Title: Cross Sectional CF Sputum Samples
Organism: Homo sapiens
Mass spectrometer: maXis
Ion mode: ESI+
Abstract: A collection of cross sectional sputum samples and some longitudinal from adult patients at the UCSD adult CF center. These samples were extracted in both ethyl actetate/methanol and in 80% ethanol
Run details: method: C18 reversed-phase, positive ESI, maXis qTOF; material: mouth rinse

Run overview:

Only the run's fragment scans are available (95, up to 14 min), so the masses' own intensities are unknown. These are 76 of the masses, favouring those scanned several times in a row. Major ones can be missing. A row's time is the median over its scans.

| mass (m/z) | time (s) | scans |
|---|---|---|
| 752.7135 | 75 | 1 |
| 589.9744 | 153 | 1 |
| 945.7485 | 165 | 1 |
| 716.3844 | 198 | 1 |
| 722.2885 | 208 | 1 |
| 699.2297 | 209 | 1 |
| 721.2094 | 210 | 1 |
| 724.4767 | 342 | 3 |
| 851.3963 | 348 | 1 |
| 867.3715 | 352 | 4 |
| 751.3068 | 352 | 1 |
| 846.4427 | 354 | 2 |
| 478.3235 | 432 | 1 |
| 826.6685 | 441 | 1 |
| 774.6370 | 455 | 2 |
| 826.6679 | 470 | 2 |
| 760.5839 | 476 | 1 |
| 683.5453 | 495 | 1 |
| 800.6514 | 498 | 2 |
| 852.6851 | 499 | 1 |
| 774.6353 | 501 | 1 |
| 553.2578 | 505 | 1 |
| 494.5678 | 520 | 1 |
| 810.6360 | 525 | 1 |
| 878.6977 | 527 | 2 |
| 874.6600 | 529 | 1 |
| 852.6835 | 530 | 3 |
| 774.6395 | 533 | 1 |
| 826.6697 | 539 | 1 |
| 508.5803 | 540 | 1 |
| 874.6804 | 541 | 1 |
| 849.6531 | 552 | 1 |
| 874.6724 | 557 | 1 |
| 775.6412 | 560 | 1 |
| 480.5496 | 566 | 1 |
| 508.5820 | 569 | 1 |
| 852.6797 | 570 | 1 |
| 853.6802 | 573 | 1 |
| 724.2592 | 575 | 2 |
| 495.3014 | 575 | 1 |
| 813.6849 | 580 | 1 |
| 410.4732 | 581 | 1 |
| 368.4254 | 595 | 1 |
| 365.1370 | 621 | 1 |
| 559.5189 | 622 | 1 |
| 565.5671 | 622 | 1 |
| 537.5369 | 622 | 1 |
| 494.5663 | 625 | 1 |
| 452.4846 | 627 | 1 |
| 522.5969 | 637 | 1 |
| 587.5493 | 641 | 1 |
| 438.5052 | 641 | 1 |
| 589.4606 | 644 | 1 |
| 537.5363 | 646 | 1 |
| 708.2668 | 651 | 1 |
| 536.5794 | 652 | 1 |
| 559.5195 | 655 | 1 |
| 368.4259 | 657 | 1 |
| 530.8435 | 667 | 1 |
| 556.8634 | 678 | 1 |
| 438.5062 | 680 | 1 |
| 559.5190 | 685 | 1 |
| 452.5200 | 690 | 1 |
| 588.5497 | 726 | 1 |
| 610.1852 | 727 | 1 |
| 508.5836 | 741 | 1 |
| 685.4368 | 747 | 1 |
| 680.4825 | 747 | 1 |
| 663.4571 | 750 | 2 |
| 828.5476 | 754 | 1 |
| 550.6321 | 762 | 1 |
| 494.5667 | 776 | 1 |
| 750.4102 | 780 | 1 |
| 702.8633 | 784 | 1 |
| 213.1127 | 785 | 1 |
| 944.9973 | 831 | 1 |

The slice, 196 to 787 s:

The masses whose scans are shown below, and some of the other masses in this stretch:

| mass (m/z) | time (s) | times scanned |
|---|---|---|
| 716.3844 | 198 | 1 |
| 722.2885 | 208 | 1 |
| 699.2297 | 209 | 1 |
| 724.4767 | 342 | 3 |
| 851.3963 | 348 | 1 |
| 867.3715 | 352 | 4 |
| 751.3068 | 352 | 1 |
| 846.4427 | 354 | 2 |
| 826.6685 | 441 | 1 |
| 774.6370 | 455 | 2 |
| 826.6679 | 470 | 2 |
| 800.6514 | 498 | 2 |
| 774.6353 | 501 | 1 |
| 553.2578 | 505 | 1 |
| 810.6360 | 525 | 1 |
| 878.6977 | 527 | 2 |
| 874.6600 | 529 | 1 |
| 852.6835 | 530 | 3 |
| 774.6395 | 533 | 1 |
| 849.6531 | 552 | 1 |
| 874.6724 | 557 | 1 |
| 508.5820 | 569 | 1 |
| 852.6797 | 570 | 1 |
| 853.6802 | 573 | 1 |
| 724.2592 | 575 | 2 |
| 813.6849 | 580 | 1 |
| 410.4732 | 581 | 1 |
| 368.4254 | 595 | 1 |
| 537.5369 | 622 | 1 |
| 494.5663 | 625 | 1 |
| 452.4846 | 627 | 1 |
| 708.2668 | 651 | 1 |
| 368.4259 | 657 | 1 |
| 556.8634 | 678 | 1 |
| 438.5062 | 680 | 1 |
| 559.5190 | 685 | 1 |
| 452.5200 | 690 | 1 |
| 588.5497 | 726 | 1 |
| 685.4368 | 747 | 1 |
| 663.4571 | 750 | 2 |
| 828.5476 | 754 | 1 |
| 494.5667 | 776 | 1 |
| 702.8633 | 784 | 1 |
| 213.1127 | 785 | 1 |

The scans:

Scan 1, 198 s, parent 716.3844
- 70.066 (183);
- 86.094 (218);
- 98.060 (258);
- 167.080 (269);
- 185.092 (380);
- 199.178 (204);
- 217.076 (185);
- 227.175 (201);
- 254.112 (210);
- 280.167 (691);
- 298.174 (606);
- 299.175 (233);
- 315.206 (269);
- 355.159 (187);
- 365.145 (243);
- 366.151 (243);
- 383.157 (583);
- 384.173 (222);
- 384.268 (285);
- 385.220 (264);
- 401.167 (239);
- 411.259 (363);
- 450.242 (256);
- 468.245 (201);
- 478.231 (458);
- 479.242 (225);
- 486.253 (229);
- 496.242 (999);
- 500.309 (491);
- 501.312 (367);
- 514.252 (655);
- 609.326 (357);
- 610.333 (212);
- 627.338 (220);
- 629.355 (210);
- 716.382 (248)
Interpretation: Likely formula C31H53N7O12 ([M+H]+, ion C31H54N7O12+).
Fragment ions: m/z 716.382 C31H54N7O12+ (precursor) | m/z 609.326 C28H45N6O9+ | m/z 514.252 C22H36N5O9+ | m/z 501.312 C20H45N4O10+ | m/z 315.206 C19H27N2O2+ | m/z 299.175 C18H23N2O2+ | m/z 227.175 C12H23N2O2+ | m/z 217.076 C15H9N2+ | m/z 185.092 C8H13N2O3+ | m/z 167.080 C6H9N5O+• | m/z 98.060 C5H8NO+

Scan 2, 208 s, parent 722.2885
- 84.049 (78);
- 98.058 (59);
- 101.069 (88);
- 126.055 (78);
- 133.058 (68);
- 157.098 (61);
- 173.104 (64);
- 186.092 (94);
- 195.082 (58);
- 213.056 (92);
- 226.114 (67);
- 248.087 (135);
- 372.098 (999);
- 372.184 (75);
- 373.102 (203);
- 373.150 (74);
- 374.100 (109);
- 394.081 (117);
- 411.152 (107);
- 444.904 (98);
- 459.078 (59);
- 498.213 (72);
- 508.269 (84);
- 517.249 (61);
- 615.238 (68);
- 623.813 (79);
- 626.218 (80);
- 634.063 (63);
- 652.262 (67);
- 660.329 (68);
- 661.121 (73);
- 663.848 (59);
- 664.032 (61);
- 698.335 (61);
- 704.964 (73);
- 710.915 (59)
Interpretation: Candidate ion formulas, none certain: C31H48NO18+ 0.10. By mass alone: 126.055 C6H8NO2+.

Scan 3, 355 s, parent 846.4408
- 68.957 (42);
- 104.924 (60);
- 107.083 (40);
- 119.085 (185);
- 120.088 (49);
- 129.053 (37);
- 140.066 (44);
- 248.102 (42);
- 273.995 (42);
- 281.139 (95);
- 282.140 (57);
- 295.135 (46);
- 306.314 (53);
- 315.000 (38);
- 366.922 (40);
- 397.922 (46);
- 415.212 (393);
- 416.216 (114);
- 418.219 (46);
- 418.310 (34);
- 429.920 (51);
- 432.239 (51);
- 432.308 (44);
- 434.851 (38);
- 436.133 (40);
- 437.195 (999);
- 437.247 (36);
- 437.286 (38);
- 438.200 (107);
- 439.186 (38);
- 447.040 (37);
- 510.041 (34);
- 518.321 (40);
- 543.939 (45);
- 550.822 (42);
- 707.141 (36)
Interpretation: Ion formula probably C48H64NO12+. Another ion of the same compound would help confirm this.
Fragment ions: m/z 437.195 C26H29O6+ | m/z 436.133 C31H18NO2+ | m/z 432.239 C24H34NO6+ | m/z 415.212 C24H31O6+ | m/z 306.314 C21H40N+ | m/z 295.135 C19H19O3+ | m/z 281.139 C15H21O5+ | m/z 119.085 C9H11+

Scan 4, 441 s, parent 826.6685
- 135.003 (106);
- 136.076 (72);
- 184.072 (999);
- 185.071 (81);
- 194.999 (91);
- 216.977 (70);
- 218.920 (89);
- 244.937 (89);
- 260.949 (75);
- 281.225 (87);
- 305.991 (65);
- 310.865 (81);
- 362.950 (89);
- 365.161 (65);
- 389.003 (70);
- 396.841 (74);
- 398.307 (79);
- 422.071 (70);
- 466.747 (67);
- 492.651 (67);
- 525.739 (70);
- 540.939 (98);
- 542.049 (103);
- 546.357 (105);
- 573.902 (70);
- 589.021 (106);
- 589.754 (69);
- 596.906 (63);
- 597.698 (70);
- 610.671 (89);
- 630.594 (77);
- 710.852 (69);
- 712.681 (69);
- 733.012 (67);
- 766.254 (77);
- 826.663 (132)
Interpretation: [M+H]+ of PC O-40:3, C48H92NO7P (rule-based lipid annotation).
Fragment ions: m/z 826.663 C48H93NO7P+ (precursor) | m/z 546.357 C28H53NO7P+ | m/z 398.307 C26H40NO2+ | m/z 136.076 C8H10NO+

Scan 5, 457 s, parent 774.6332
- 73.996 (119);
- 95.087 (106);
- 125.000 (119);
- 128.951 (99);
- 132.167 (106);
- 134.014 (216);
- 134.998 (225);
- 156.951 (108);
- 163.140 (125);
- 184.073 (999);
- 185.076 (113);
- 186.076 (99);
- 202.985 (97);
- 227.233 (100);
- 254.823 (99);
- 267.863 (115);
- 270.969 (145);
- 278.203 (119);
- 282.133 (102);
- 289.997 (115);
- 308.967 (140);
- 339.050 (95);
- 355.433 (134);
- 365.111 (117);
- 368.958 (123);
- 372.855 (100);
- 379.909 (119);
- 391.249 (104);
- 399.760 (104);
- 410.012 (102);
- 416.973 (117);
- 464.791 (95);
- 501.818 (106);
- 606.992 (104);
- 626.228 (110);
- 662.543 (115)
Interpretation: [M+H]+ of PC O-36:1, C44H88NO7P (rule-based lipid annotation).
Fragment ions: m/z 662.543 C41H75O4P+• | m/z 184.073 C5H15NO4P+ | m/z 125.000 C2H6O4P+

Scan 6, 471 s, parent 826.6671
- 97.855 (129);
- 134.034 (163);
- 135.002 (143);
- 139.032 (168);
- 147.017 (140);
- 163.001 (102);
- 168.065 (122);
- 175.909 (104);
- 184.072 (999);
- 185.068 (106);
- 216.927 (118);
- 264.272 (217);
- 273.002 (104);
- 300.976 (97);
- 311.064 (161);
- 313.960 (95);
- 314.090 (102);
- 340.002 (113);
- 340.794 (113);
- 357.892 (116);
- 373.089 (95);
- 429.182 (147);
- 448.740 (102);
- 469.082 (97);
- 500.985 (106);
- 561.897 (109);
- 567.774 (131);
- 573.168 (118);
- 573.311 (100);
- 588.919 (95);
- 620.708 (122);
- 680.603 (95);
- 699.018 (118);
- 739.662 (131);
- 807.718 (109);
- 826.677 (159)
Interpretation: Lipid: PC O-40:3 (C48H92NO7P, [M+H]+).
Fragment ions: m/z 826.677 C48H93NO7P+ (precursor) | m/z 620.708 C43H90N+ | m/z 314.090 C14H19O6P+• | m/z 185.068 C8H11NO4+• | m/z 184.072 C5H15NO4P+ | m/z 168.065 C8H10NO3+ | m/z 163.001 CH8O7P+

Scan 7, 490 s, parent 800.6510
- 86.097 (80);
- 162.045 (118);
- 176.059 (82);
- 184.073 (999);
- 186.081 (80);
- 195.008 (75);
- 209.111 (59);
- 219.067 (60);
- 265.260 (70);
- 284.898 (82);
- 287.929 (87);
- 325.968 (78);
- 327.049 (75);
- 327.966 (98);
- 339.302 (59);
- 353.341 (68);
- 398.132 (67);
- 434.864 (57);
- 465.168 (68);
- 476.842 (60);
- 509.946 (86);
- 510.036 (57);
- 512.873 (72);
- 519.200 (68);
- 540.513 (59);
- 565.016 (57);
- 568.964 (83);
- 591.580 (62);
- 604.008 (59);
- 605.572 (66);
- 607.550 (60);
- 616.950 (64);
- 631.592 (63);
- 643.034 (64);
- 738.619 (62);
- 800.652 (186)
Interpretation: [M+H]+ of PC O-38:2, C46H90NO7P (rule-based lipid annotation).
Fragment ions: m/z 800.652 C46H91NO7P+ (precursor) | m/z 353.341 C23H45O2+ | m/z 339.302 C25H39+ | m/z 184.073 C5H15NO4P+ | m/z 86.097 C5H12N+

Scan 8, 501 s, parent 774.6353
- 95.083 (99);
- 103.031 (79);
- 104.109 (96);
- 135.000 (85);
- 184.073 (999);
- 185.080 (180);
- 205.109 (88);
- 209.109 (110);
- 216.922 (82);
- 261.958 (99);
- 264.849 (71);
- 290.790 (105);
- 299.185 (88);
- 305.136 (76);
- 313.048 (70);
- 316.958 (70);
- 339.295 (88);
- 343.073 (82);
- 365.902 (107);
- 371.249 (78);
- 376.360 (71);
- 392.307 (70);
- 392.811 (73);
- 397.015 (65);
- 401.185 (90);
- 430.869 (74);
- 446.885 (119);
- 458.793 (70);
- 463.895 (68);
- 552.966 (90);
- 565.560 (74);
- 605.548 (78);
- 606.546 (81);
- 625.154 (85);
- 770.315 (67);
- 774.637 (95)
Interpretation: Lipid: PC O-36:1 (C44H88NO7P, [M+H]+).
Fragment ions: m/z 774.637 C44H89NO7P+ (precursor) | m/z 606.546 C38H72NO4+ | m/z 605.548 C39H73O4+ | m/z 185.080 C9H13O4+ | m/z 184.073 C5H15NO4P+

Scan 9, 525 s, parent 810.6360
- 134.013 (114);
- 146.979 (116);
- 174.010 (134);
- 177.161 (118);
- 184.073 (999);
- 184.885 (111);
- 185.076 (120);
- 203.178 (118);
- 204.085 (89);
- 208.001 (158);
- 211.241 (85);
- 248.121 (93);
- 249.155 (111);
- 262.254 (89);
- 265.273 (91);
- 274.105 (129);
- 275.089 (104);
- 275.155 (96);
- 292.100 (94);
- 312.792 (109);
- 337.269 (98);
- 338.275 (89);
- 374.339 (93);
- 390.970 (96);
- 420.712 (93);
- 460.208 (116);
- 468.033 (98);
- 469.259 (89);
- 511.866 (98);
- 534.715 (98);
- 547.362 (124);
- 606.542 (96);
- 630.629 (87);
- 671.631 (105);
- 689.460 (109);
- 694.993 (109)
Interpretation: Ion formula probably C47H89NO7P+.
Fragment ions: m/z 671.631 C45H83O3+ | m/z 606.542 C38H72NO4+ | m/z 274.105 C8H21NO7P+ | m/z 262.254 C18H32N+ | m/z 211.241 C15H31+ | m/z 184.073 C5H15NO4P+

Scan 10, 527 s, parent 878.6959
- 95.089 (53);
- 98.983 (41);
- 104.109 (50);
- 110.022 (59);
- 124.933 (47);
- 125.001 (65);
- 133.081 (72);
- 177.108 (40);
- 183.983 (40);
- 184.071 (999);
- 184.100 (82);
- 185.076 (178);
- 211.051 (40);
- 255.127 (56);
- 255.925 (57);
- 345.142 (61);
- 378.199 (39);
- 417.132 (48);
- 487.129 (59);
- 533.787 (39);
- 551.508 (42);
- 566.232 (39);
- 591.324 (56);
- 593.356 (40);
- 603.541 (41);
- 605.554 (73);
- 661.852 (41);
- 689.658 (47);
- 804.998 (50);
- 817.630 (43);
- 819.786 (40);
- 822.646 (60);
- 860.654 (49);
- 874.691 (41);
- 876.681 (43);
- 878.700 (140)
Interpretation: [M+H]+ of PC O-44:5, C52H96NO7P (rule-based lipid annotation).
Fragment ions: m/z 878.700 C52H97NO7P+ (precursor) | m/z 125.001 C2H6O4P+ | m/z 98.983 H4O4P+

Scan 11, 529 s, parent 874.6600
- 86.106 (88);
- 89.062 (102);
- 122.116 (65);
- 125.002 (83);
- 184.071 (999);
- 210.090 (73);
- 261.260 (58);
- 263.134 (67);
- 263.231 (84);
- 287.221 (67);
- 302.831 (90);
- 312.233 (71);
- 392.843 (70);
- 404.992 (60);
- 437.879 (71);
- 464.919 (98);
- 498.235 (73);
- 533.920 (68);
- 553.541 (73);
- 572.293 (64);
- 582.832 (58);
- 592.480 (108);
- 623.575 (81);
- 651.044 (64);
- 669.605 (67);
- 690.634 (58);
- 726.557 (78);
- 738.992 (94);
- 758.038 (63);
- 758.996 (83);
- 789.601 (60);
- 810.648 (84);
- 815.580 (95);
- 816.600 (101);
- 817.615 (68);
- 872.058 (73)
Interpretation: Ion formula probably C50H94NNaO7P+. Another ion of the same compound would help confirm this.
Fragment ions: m/z 816.600 C47H86NaO7P+• | m/z 810.648 C49H90NNaO4P+ (CH2O2 + H2O lost) | m/z 726.557 C43H78NNaO4P+ | m/z 592.480 C34H68NNaO3P+ | m/z 312.233 C21H30NO+ | m/z 287.221 C16H31O4+

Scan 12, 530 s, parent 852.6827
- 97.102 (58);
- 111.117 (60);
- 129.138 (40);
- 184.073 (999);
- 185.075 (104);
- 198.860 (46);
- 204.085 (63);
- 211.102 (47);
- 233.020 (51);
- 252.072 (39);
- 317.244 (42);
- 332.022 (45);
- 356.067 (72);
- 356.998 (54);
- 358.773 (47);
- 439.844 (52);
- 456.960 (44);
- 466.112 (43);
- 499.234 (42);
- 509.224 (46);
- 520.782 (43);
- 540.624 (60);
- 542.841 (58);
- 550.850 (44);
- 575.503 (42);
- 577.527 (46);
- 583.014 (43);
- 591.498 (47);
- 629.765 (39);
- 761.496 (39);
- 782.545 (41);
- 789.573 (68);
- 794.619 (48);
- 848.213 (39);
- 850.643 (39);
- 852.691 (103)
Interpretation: Level 3: PC O-42:4 | C50H94NO7P | [M+H]+. Sum composition; the individual chains are not resolved.
Fragment ions: m/z 852.691 C50H95NO7P+ (precursor) | m/z 575.503 C37H67O4+ | m/z 233.020 C8H10O6P+ | m/z 184.073 C5H15NO4P+ | m/z 111.117 C8H15+ | m/z 97.102 C7H13+

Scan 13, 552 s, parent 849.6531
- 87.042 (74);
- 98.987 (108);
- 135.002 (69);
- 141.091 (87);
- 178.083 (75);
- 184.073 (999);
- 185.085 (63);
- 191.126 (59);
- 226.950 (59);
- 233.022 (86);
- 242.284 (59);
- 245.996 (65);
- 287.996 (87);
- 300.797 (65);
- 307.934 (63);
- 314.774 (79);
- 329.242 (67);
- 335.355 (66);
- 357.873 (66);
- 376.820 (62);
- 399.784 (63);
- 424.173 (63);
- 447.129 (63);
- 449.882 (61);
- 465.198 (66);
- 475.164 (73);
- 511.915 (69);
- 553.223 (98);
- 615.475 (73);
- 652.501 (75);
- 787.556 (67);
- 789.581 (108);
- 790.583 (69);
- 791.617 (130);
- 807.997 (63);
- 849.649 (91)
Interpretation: Tentatively the lipid PC O-42:6 (C50H90NO7P, [M+H]+). The selected precursor is its M+1 isotope peak.

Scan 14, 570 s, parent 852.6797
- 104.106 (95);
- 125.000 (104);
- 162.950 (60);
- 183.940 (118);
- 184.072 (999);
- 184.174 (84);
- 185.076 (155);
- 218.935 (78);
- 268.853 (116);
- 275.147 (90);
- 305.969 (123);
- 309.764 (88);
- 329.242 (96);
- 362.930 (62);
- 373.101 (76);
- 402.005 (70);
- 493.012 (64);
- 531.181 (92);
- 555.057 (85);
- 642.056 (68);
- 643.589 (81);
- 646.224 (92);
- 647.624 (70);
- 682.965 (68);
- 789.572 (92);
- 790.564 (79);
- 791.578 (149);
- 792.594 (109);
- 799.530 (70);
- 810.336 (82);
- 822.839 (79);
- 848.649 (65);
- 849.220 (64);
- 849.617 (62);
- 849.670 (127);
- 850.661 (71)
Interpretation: Lipid: PC O-42:4 (C50H94NO7P, [M+H]+).
Fragment ions: m/z 184.072 C5H15NO4P+ | m/z 125.000 C2H6O4P+ | m/z 104.106 C5H14NO+

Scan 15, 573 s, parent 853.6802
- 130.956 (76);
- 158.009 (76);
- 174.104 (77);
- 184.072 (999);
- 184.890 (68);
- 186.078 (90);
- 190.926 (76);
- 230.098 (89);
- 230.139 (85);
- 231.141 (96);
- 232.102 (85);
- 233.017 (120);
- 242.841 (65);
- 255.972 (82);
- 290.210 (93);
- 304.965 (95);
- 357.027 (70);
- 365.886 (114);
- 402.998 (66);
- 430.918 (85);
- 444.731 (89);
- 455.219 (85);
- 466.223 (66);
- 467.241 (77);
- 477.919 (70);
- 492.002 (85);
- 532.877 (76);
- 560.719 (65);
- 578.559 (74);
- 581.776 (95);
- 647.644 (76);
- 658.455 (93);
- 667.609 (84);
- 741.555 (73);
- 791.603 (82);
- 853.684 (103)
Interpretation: Ion formula probably C49H94N2O7P+.
Fragment ions: m/z 853.684 C49H94N2O7P+ (precursor) | m/z 791.603 C46H84N2O6P+ | m/z 741.555 C41H78N2O7P+ | m/z 290.210 C18H28NO2+ | m/z 230.139 C11H20NO4+ | m/z 230.098 C17H12N+

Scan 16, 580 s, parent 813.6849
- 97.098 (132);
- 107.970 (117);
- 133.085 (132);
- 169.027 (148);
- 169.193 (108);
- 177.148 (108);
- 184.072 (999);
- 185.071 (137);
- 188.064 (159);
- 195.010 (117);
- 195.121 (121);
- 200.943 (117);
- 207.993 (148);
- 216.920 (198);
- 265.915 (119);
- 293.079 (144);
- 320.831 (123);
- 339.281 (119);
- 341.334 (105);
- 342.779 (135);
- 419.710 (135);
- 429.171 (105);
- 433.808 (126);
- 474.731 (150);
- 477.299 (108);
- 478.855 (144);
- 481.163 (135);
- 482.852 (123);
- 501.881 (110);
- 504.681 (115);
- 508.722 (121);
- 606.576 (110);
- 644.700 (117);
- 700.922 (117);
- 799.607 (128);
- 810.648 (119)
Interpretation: sphingomyelin; SM 42:2;O2; C47H93N2O6P; [M+H]+. Only the total of carbons and double bonds is known.
Fragment ions: m/z 185.071 C11H9N2O+ | m/z 184.072 C5H15NO4P+ | m/z 177.148 C9H21O3+

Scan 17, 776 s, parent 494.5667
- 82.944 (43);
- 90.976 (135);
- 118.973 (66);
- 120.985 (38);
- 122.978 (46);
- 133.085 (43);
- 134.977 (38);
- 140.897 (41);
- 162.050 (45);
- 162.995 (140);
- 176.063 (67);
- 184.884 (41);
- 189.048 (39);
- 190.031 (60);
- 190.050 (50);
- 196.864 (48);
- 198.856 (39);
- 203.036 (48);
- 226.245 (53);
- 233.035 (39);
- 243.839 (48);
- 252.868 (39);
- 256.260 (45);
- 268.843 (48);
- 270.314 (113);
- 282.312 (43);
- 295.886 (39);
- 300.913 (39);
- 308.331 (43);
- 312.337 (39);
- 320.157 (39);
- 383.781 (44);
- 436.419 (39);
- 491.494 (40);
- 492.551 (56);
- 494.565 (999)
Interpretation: Ion formula probably C34H72N+.

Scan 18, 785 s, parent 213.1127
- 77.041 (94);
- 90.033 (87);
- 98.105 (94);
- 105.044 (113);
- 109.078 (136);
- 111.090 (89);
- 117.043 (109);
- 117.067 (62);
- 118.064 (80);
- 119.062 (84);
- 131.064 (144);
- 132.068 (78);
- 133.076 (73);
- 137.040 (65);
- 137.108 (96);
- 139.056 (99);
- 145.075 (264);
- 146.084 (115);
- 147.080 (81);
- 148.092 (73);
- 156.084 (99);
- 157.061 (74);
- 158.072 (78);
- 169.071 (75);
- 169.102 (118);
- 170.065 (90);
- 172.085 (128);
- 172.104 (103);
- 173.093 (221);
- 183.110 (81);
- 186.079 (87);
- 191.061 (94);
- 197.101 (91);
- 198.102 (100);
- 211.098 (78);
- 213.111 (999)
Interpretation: By mass alone: 137.108 C8H13N2+, 118.064 C8H8N+, 105.044 C6H5N2+.

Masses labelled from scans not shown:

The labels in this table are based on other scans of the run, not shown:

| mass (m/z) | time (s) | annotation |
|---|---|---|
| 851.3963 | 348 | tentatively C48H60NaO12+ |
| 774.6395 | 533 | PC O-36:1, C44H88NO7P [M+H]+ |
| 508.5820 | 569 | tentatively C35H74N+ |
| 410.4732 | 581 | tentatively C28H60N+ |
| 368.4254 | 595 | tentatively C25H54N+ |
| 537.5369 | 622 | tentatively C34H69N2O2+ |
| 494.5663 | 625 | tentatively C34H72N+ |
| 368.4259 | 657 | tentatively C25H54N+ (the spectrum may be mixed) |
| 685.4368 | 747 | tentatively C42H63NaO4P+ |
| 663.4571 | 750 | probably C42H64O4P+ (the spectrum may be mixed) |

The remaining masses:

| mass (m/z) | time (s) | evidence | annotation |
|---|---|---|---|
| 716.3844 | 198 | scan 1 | probably C31H53N7O12 [M+H]+ |
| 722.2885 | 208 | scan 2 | no label |
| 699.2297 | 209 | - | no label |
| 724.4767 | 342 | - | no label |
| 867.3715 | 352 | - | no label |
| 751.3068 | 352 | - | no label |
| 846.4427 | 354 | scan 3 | tentatively C48H64NO12+ |
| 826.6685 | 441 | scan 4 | PC O-40:3, C48H92NO7P [M+H]+ |
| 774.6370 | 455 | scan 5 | PC O-36:1, C44H88NO7P [M+H]+ |
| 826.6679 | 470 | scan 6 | PC O-40:3, C48H92NO7P [M+H]+ |
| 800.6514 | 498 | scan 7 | PC O-38:2, C46H90NO7P [M+H]+ |
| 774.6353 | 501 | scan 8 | PC O-36:1, C44H88NO7P [M+H]+ |
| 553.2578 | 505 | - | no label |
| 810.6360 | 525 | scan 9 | tentatively C47H89NO7P+ |
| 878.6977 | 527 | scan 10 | PC O-44:5, C52H96NO7P [M+H]+ |
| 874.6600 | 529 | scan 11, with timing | probably [M+Na]+ of the molecule that gives 852.6835 (PC O-42:4) |
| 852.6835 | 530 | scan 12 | PC O-42:4, C50H94NO7P [M+H]+ |
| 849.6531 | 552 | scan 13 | perhaps an isotope peak of C50H91NO7P+ |
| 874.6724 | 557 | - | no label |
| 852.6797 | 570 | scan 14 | PC O-42:4, C50H94NO7P [M+H]+ |
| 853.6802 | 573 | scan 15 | tentatively C49H94N2O7P+ |
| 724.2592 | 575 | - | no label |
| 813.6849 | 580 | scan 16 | SM 42:2;O2, C47H93N2O6P [M+H]+ |
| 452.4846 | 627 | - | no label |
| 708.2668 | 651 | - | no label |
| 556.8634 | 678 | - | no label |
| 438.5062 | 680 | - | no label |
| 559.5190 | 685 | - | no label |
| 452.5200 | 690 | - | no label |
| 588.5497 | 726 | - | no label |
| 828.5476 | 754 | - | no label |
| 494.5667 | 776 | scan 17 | tentatively C34H72N+ |
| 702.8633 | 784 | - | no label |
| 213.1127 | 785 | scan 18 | no label |

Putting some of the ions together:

- At 530 s, 2 masses probably come from one molecule, PC O-42:4 (C50H94NO7P): 852.6835 [M+H]+ and 874.6600 [M+Na]+.